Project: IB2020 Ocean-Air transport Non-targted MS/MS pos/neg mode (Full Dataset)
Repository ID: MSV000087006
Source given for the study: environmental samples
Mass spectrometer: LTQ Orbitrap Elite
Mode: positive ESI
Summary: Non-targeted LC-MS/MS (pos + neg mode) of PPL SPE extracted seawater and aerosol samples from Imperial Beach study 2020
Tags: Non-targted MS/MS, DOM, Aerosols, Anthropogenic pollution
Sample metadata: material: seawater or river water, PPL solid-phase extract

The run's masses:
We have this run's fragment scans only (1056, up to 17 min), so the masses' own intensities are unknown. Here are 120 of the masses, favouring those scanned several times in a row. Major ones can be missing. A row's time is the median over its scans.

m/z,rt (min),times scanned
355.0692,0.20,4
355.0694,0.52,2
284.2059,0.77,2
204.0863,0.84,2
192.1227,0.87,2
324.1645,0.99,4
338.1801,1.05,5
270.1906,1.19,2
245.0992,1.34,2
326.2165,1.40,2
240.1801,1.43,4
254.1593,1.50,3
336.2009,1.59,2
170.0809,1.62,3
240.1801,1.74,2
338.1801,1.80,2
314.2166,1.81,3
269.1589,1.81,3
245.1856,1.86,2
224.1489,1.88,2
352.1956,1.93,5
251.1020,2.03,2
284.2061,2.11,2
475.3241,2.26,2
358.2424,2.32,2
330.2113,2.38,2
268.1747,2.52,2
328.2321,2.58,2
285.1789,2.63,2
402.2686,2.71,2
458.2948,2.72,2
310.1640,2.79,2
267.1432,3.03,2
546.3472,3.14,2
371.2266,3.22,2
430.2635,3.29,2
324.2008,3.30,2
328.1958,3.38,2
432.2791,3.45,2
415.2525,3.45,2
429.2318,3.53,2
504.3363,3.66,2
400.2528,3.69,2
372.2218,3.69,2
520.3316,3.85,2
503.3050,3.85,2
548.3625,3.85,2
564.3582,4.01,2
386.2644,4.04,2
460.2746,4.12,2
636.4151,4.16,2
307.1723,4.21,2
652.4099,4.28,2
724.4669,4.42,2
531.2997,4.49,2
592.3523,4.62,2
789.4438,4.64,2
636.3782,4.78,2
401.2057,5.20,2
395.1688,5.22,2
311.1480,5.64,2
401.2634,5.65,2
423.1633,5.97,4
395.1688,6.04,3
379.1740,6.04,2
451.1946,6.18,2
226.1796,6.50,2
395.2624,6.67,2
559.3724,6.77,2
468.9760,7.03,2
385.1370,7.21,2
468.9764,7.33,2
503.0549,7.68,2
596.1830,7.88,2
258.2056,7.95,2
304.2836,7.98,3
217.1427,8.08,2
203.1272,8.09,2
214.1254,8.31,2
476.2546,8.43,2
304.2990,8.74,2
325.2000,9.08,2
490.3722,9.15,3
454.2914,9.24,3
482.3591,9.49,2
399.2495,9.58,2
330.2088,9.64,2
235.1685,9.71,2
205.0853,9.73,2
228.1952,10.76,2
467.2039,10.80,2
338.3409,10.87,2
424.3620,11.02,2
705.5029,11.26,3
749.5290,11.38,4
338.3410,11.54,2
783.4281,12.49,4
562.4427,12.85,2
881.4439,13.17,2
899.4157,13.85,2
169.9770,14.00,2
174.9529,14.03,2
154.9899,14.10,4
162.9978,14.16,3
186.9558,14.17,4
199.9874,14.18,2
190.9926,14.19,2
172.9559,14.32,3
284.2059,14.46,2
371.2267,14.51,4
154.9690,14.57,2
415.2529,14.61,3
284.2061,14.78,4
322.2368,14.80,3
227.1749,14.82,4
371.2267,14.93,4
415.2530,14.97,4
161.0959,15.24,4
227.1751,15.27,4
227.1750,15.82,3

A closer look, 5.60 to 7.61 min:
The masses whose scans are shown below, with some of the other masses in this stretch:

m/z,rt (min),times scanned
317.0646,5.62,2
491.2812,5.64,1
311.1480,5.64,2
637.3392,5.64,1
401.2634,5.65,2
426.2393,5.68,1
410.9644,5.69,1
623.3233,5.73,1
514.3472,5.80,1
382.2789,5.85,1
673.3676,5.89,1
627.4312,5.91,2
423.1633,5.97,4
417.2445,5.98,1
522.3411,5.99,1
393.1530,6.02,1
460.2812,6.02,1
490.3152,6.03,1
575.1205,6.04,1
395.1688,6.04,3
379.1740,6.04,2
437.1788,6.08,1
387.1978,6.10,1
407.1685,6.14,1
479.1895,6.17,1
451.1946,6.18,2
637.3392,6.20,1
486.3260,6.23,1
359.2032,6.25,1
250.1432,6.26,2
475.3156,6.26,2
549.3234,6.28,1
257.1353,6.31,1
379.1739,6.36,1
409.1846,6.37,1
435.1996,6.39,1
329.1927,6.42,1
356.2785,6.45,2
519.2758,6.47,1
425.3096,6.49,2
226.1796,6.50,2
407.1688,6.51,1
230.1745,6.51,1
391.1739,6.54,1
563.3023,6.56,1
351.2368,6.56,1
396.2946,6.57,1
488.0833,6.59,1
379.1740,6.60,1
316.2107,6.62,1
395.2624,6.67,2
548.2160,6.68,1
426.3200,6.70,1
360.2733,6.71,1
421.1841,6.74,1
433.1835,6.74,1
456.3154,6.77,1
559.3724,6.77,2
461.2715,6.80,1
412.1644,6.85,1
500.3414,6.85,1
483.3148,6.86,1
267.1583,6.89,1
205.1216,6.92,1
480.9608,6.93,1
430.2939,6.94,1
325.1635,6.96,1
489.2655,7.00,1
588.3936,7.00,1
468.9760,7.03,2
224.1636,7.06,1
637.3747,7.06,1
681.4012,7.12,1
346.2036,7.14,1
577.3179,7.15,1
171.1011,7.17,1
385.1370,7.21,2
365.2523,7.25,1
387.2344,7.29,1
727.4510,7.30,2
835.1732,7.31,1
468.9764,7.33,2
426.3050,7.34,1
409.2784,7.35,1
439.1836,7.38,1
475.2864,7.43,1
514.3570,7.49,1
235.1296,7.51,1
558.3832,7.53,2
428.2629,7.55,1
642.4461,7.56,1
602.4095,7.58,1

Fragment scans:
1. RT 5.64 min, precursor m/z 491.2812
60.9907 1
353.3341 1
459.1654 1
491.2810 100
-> Composition C22H44NaO10+; not identified further. This ion alone may not settle the call.

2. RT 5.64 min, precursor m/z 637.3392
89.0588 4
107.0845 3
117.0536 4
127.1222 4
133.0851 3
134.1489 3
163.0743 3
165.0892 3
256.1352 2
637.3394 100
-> Tentative composition C28H54NaO14+. This ion alone may not settle the call.

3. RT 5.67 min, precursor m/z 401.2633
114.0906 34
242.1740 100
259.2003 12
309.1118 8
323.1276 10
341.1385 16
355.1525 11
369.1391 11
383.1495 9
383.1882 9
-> Likely formula C20H36N2O6 ([M+H]+, ion C20H37N2O6+). This scan alone may not settle the call. Confidence 0.92.
Structure candidates for C20H36N2O6 [M+H]+, most likely first: COC(=O)CCCCCNC(=O)CCCCCNC(=O)CCCCC(=O)OC (in silico) (12%); something else (88%)
Assigned peaks: 114.0906 C6H12NO+; 242.1740 C13H24NO3+; 259.2003 C13H27N2O3+

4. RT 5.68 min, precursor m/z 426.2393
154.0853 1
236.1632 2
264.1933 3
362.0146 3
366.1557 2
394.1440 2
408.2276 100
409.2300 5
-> Likely formula C23H36ClNO4 ([M+H]+, ion C23H37ClNO4+). Confidence 0.72.
Structure candidates for C23H36ClNO4 [M+H]+, most likely first: CC(=CCC1CCCC2(CCCC2C(C)C=CC(O)C=C(Cl)CCO)N1)C(=O)O (44%); something else (56%)
Assigned peaks: 408.2276 C23H35ClNO3+ (loss of H2O)

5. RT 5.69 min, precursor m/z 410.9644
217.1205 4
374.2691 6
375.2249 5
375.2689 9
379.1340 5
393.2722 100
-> Likely inorganic or metal-containing ion. This scan alone may not settle the call. Confidence 0.78.

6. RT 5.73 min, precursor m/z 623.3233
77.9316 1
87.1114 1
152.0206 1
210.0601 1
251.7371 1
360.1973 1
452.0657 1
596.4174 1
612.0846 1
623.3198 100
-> Composition C27H52NaO14+; not identified further. This ion alone may not settle the call.

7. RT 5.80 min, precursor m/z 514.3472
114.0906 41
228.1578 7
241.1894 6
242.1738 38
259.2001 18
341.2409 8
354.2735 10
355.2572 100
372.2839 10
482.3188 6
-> [M+H]+ of C26H47N3O7, probably COC(=O)CCCCCNC(=O)CCCCCNC(=O)CCCCCNC(=O)CCCCC(=O)OC. Confidence 0.74.
Structure candidates for C26H47N3O7 [M+H]+, most likely first: COC(=O)CCCCCNC(=O)CCCCCNC(=O)CCCCCNC(=O)CCCCC(=O)OC (74%); something else (26%)
Assigned peaks: 114.0906 C6H12NO+; 228.1578 C12H22NO3+; 241.1894 C13H25N2O2+; 242.1738 C13H24NO3+ from *CCCCCC(=O)NCCCCCC(=O)OC; 259.2001 C13H27N2O3+ from *NCCCCCC(=O)NCCCCCC(=O)OC; 341.2409 C18H33N2O4+; 354.2735 C19H36N3O3+; 355.2572 C19H35N2O4+ from *CCCCCC(=O)NCCCCCC(=O)NCCCCCC(=O)OC; 372.2839 C19H38N3O4+ from *NCCCCCC(=O)NCCCCCC(=O)NCCCCCC(=O)OC; 482.3188 C25H44N3O6+ (loss of CH4O)

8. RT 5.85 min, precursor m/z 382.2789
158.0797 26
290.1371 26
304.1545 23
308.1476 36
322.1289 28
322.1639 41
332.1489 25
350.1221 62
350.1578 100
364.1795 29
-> Composition C18H40NO7+; not identified further. This scan alone may not settle the call.

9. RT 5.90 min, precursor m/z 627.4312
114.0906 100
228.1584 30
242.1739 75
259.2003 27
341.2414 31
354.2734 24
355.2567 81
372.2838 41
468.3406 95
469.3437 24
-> Tentatively COC(=O)CCCCCNC(=O)CCCCCNC(=O)CCCCCNC(=O)CCCCCNC(=O)CCCCC(=O)OC (C32H58N4O8, [M+H]+). Confidence 0.52. Class: Fatty Acyls.
Structure candidates for C32H58N4O8 [M+H]+, most likely first: COC(=O)CCCCCNC(=O)CCCCCNC(=O)CCCCCNC(=O)CCCCCNC(=O)CCCCC(=O)OC (52%); something else (48%)
Assigned peaks: 114.0906 C6H12NO+; 228.1584 C12H22NO3+; 242.1739 C13H24NO3+; 259.2003 C13H27N2O3+; 341.2414 C18H33N2O4+; 354.2734 C19H36N3O3+; 355.2567 C19H35N2O4+; 372.2838 C19H38N3O4+; 468.3406 C25H46N3O5+

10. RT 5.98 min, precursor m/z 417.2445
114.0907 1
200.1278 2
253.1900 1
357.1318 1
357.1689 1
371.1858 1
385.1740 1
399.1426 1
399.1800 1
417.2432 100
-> Composition C19H38NaO8+; not identified further. This ion alone may not settle the call.

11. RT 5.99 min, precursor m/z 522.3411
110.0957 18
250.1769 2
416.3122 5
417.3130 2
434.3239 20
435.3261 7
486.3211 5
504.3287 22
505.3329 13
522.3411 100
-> Tentative composition C29H48NO7+. This ion alone may not settle the call. Confidence 0.64.
Assigned peaks: 110.0957 C7H12N+; 416.3122 C26H42NO3+; 434.3239 C26H44NO4+ (loss of C3H4O3); 504.3287 C29H46NO6+ (loss of H2O); 522.3411 C29H48NO7+ precursor

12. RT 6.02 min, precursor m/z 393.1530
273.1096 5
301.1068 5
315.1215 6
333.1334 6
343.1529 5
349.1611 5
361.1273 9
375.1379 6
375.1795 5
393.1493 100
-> Losses from the precursor: CO2 to 349.1611.

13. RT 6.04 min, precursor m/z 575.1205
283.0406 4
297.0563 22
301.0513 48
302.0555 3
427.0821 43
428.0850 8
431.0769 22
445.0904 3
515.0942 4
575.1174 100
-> Likely formula C21H28O17 ([M+Na]+, ion C21H28NaO17+). Confidence 0.85.
Assigned peaks: 283.0406 C10H12NaO8+; 297.0563 C11H14NaO8+; 301.0513 C10H14NaO9+; 427.0821 C16H20NaO12+; 431.0769 C15H20NaO13+; 575.1174 C21H28NaO17+ precursor

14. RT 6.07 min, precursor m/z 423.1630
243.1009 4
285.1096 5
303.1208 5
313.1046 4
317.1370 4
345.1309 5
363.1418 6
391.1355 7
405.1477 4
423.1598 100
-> Likely formula C21H26O9 ([M+H]+, ion C21H27O9+). Confidence 0.85.
Assigned peaks: 243.1009 C15H15O3+; 285.1096 C17H17O4+; 303.1208 C17H19O5+; 313.1046 C18H17O5+; 317.1370 C18H21O5+; 345.1309 C19H21O6+ (loss of C2H6O3); 363.1418 C19H23O7+ (loss of C2H4O2); 391.1355 C20H23O8+ (loss of CH4O); 423.1598 C21H27O9+ precursor

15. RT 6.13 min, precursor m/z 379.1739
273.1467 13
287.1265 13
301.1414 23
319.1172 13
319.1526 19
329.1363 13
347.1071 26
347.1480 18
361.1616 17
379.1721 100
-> Likely formula C20H26O7 ([M+H]+, ion C20H27O7+). Confidence 0.93.
Assigned peaks: 273.1467 C17H21O3+; 287.1265 C17H19O4+ (loss of C3H8O3); 301.1414 C18H21O4+ (loss of C2H6O3); 319.1526 C18H23O5+ (loss of C2H4O2); 329.1363 C19H21O5+; 361.1616 C20H25O6+ (loss of H2O); 379.1721 C20H27O7+ precursor

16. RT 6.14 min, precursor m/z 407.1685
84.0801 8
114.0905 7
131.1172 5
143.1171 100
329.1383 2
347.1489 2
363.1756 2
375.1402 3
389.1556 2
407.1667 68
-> Composition C21H27O8+; not identified further. This scan alone may not settle the call.

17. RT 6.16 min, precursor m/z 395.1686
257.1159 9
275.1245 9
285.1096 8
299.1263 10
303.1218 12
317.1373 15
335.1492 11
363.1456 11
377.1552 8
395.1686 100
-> Likely formula C20H26O8 ([M+H]+, ion C20H27O8+). Confidence 0.94.
Assigned peaks: 257.1159 C16H17O3+; 285.1096 C17H17O4+; 299.1263 C18H19O4+; 395.1686 C20H27O8+ precursor

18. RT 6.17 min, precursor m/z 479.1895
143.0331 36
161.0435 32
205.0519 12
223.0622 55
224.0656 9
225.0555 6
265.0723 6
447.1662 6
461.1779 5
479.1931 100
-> Small ions: 161.0435 C6H9O5+, 143.0331 C6H7O4+.

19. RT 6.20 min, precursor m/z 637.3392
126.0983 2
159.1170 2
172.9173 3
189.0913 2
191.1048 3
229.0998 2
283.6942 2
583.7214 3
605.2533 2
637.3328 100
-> Composition C28H54NaO14+; not identified further. This ion alone may not settle the call.

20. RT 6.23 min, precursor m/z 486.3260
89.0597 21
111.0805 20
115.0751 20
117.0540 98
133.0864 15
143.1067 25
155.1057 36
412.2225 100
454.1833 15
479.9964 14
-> Likely formula C22H44O10 ([M+NH4]+, ion C22H48NO10+). This scan alone may not settle the call. Confidence 0.93.
Assigned peaks: 89.0597 C4H9O2+; 111.0805 C7H11O+; 115.0751 C6H11O2+; 117.0540 C5H9O3+; 143.1067 C8H15O2+; 155.1057 C9H15O2+

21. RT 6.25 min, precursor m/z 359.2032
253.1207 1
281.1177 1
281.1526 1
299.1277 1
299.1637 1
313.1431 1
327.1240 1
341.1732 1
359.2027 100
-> Composition C14H27N6O5+; not identified further. This scan alone may not settle the call.

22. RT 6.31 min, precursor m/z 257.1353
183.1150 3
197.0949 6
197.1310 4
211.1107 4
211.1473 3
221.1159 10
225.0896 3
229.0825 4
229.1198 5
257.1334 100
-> Composition C11H22NaO5+; not identified further. This ion alone may not settle the call.

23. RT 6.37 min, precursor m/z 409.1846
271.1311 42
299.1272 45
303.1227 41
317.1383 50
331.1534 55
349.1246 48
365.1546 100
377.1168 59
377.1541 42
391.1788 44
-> Composition C21H29O8+; not identified further. This scan alone may not settle the call.

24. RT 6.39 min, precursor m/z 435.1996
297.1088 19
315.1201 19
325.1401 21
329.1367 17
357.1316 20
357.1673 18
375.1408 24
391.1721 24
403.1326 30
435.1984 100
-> Likely formula C23H30O8 ([M+H]+, ion C23H31O8+). This scan alone may not settle the call. Confidence 0.78.
Assigned peaks: 315.1201 C18H19O5+; 329.1367 C19H21O5+; 357.1316 C20H21O6+; 357.1673 C21H25O5+ (loss of C2H6O3); 375.1408 C20H23O7+ (loss of C3H8O); 391.1721 C21H27O7+ (loss of C2H4O); 435.1984 C23H31O8+ precursor

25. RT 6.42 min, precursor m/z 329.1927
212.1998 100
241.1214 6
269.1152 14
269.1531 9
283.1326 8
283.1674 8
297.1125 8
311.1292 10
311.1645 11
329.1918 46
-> Composition C15H30NaO6+; not identified further. This ion alone may not settle the call.

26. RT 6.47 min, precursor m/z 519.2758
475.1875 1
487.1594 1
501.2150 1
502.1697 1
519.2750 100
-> Composition C23H44NaO11+; not identified further. This ion alone may not settle the call.

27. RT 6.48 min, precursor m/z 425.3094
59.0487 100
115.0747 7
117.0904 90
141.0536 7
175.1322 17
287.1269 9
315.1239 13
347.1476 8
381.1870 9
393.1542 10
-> [M+H]+ of C21H44O8, probably PPG (7), CC(O)COC(C)COC(C)COC(C)COC(C)COC(C)COC(C)CO. Confidence 0.83.
Structure candidates for C21H44O8 [M+H]+, most likely first: PPG (7), CC(O)COC(C)COC(C)COC(C)COC(C)COC(C)COC(C)CO (83%); CC(O)COCC(C)OCC(C)OCC(C)OCC(C)OCC(C)OCC(C)O (7%); something else (10%)
Assigned peaks: 59.0487 C3H7O+; 115.0747 C6H11O2+; 117.0904 C6H13O2+; 141.0536 C7H9O3+; 175.1322 C9H19O3+

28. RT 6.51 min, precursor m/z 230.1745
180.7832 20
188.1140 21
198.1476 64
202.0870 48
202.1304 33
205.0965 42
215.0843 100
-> Composition C12H24NO3+; not identified further. This scan alone may not settle the call.

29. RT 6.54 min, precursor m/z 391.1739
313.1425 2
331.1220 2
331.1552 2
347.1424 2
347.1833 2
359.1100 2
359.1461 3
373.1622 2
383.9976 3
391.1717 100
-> Likely formula C21H26O7 ([M+H]+, ion C21H27O7+).

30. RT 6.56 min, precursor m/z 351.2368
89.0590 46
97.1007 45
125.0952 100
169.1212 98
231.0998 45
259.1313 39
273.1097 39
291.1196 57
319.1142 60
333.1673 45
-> Likely formula C17H34O7 ([M+H]+, ion C17H35O7+).

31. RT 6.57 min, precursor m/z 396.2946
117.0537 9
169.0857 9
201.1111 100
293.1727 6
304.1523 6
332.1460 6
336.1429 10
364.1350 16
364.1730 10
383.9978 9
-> Small ions: 117.0537 C5H9O3+. Ranked ion formulas (unconfirmed): C19H42NO7+, score 0.08.

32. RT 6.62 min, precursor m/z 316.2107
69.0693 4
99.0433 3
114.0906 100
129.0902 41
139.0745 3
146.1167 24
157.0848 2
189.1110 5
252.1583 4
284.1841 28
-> Likely formula C16H29NO5 ([M+H]+, ion C16H30NO5+). Confidence 0.98. Class: Fatty Acyls.
Structure candidates for C16H29NO5 [M+H]+, most likely first: O=C(O)CCCCCCCCC(=O)NCCCCCC(=O)O (in silico) (4%); COC(=O)CCCCCCC(=O)NCCCCCC(=O)OC (in silico) (3%); COC(=O)CCCCCNC(=O)CCCCCCCC(=O)O (in silico) (3%); something else (90%)
Assigned peaks: 114.0906 C6H12NO+; 129.0902 C7H13O2+; 146.1167 C7H16NO2+; 189.1110 C9H17O4+; 284.1841 C15H26NO4+ (loss of CH4O)

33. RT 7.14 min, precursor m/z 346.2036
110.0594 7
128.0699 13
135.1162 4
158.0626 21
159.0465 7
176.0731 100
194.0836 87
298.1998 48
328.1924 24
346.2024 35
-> Tentative composition C17H32NO4S+. Confidence 0.87.
Assigned peaks: 110.0594 C6H8NO+; 128.0699 C6H10NO2+; 135.1162 C10H15+; 158.0626 C7H12NOS+; 159.0465 C7H11O2S+; 176.0731 C7H14NO2S+; 194.0836 C7H16NO3S+; 298.1998 C16H28NO4+ (loss of CH4S); 328.1924 C17H30NO3S+ (loss of H2O); 346.2024 C17H32NO4S+ precursor

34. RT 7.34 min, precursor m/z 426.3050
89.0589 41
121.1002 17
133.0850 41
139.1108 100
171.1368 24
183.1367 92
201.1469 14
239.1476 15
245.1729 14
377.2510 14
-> Likely formula C20H40O8 ([M+NH4]+, ion C20H44NO8+). Confidence 0.99.
Structure candidates for C20H40O8 [M+NH4]+, most likely first: COC(=O)CCCCCCCCOCCOCCOCCOCCOCCO (in silico) (13%); something else (87%)
Assigned peaks: 89.0589 C4H9O2+; 121.1002 C9H13+; 133.0850 C6H13O3+; 139.1108 C9H15O+; 171.1368 C10H19O2+; 183.1367 C11H19O2+; 201.1469 C11H21O3+; 239.1476 C10H23O6+; 377.2510 C19H37O7+

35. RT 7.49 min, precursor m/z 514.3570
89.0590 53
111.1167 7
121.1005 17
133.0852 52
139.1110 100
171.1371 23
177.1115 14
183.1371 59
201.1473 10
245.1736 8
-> Likely formula C24H48O10 ([M+NH4]+, ion C24H52NO10+). Confidence 0.98.
Structure candidates for C24H48O10 [M+NH4]+, most likely first: COC(=O)CCCCCCCCOCCOCCOCCOCCOCCOCCOCCO (in silico) (10%); something else (90%)
Assigned peaks: 89.0590 C4H9O2+; 111.1167 C8H15+; 121.1005 C9H13+; 133.0852 C6H13O3+; 139.1110 C9H15O+; 171.1371 C10H19O2+; 177.1115 C8H17O4+; 183.1371 C11H19O2+; 201.1473 C11H21O3+; 245.1736 C13H25O4+

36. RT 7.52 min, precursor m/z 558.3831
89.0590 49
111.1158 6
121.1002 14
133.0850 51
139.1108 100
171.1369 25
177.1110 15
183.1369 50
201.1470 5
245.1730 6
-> Likely formula C26H52O11 ([M+NH4]+, ion C26H56NO11+). Confidence 1.00.
Structure candidates for C26H52O11 [M+NH4]+, most likely first: COC(=O)CCCCCCCCOCCOCCOCCOCCOCCOCCOCCOCCO (in silico) (14%); something else (86%)
Assigned peaks: 89.0590 C4H9O2+; 111.1158 C8H15+; 121.1002 C9H13+; 133.0850 C6H13O3+; 139.1108 C9H15O+; 171.1369 C10H19O2+; 177.1110 C8H17O4+; 183.1369 C11H19O2+; 201.1470 C11H21O3+; 245.1730 C13H25O4+

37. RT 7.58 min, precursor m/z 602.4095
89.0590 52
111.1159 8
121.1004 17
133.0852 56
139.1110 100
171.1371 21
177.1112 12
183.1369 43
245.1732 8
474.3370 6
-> Likely formula C28H56O12 ([M+NH4]+, ion C28H60NO12+). Confidence 0.97. Class: Fatty Acyls.
Assigned peaks: 89.0590 C4H9O2+; 111.1159 C8H15+; 121.1004 C9H13+; 133.0852 C6H13O3+; 139.1110 C9H15O+; 171.1371 C10H19O2+; 177.1112 C8H17O4+; 183.1369 C11H19O2+; 245.1732 C13H25O4+

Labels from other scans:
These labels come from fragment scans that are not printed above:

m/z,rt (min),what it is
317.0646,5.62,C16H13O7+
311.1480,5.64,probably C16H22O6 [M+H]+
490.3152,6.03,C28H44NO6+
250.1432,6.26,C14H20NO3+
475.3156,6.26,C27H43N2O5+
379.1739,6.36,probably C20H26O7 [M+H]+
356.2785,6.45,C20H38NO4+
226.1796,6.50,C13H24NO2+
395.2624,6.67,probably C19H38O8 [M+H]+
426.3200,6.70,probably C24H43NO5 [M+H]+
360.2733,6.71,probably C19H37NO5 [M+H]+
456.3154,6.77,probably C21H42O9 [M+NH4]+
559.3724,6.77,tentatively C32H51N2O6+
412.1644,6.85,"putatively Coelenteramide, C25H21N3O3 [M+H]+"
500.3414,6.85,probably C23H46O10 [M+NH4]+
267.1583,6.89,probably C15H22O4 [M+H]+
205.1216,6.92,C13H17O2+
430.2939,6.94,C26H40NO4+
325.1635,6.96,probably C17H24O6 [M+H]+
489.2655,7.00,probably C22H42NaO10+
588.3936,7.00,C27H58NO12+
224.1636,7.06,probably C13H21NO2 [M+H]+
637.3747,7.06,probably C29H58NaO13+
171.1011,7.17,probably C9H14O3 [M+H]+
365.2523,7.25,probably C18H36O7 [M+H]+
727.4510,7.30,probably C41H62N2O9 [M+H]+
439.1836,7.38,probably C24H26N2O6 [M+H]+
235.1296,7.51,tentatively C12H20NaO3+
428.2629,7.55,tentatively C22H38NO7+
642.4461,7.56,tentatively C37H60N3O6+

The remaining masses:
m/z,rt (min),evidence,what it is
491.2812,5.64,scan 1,probably C22H44NaO10+
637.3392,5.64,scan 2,tentatively C28H54NaO14+
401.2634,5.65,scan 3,probably C20H36N2O6 [M+H]+
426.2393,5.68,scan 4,probably C23H36ClNO4 [M+H]+
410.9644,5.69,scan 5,probably an inorganic or metal-containing ion
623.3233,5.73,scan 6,probably C27H52NaO14+
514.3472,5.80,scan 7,"likely COC(=O)CCCCCNC(=O)CCCCCNC(=O)CCCCCNC(=O)CCCCC(=O)OC, C26H47N3O7 [M+H]+, usually a lab contaminant"
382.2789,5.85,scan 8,probably C18H40NO7+
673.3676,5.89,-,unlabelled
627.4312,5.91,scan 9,"tentatively COC(=O)CCCCCNC(=O)CCCCCNC(=O)CCCCCNC(=O)CCCCCNC(=O)CCCCC(=O)OC, C32H58N4O8 [M+H]+, usually a lab contaminant"
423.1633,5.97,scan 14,probably C21H26O9 [M+H]+
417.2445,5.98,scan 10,probably C19H38NaO8+
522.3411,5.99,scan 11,tentatively C29H48NO7+
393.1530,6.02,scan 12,unlabelled
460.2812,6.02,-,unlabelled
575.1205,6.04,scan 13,probably C21H28O17 [M+Na]+
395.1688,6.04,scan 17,probably C20H26O8 [M+H]+
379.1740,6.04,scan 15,probably C20H26O7 [M+H]+
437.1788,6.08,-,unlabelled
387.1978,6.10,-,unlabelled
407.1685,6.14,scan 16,probably C21H27O8+
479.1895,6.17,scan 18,unlabelled
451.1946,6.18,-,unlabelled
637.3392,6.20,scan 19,probably C28H54NaO14+
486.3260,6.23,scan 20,probably C22H44O10 [M+NH4]+
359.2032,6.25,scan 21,probably C14H27N6O5+
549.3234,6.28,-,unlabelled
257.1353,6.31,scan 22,probably C11H22NaO5+
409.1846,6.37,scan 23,probably C21H29O8+
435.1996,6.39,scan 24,probably C23H30O8 [M+H]+
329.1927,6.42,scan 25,probably C15H30NaO6+
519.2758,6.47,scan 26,probably C23H44NaO11+
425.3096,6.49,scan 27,"likely PPG (7), C21H44O8 [M+H]+, usually a lab contaminant"
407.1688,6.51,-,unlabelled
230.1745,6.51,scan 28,probably C12H24NO3+
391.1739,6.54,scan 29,probably C21H26O7 [M+H]+
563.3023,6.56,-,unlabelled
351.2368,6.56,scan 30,probably C17H34O7 [M+H]+
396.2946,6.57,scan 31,unlabelled
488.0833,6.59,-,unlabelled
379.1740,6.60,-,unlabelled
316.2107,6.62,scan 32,probably C16H29NO5 [M+H]+
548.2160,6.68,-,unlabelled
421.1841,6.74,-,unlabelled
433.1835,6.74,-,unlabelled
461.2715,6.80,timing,probably [M+Na]+ of the molecule that gives 456.3154 (C21H42O9)
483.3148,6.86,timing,probably [M+H]+ of the molecule that gives 500.3414 (C23H46O10)
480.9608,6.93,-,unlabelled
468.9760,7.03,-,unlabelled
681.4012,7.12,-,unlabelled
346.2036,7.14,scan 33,tentatively C17H32NO4S+
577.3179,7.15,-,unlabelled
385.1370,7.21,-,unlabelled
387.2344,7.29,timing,probably [M+Na]+ of the molecule that gives 365.2523 (C18H36O7)
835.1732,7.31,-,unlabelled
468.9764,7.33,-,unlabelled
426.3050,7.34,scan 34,probably C20H40O8 [M+NH4]+
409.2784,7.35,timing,probably [M+H]+ of the molecule that gives 426.3050 (C20H40O8)
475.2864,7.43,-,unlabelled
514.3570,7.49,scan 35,probably C24H48O10 [M+NH4]+
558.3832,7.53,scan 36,probably C26H52O11 [M+NH4]+
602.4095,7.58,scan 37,probably C28H56O12 [M+NH4]+

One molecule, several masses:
- At 6.77 min, 2 masses probably come from one molecule, C21H42O9: 456.3154 [M+NH4]+ and 461.2715 [M+Na]+.
- At 6.85 min, 2 masses probably come from one molecule, C23H46O10: 500.3414 [M+NH4]+ and 483.3148 [M+H]+.
- At 7.25 min, 2 masses probably come from one molecule, C18H36O7: 365.2523 [M+H]+ and 387.2344 [M+Na]+.
- At 7.34 min, 2 masses probably come from one molecule, C20H40O8: 426.3050 [M+NH4]+ and 409.2784 [M+H]+.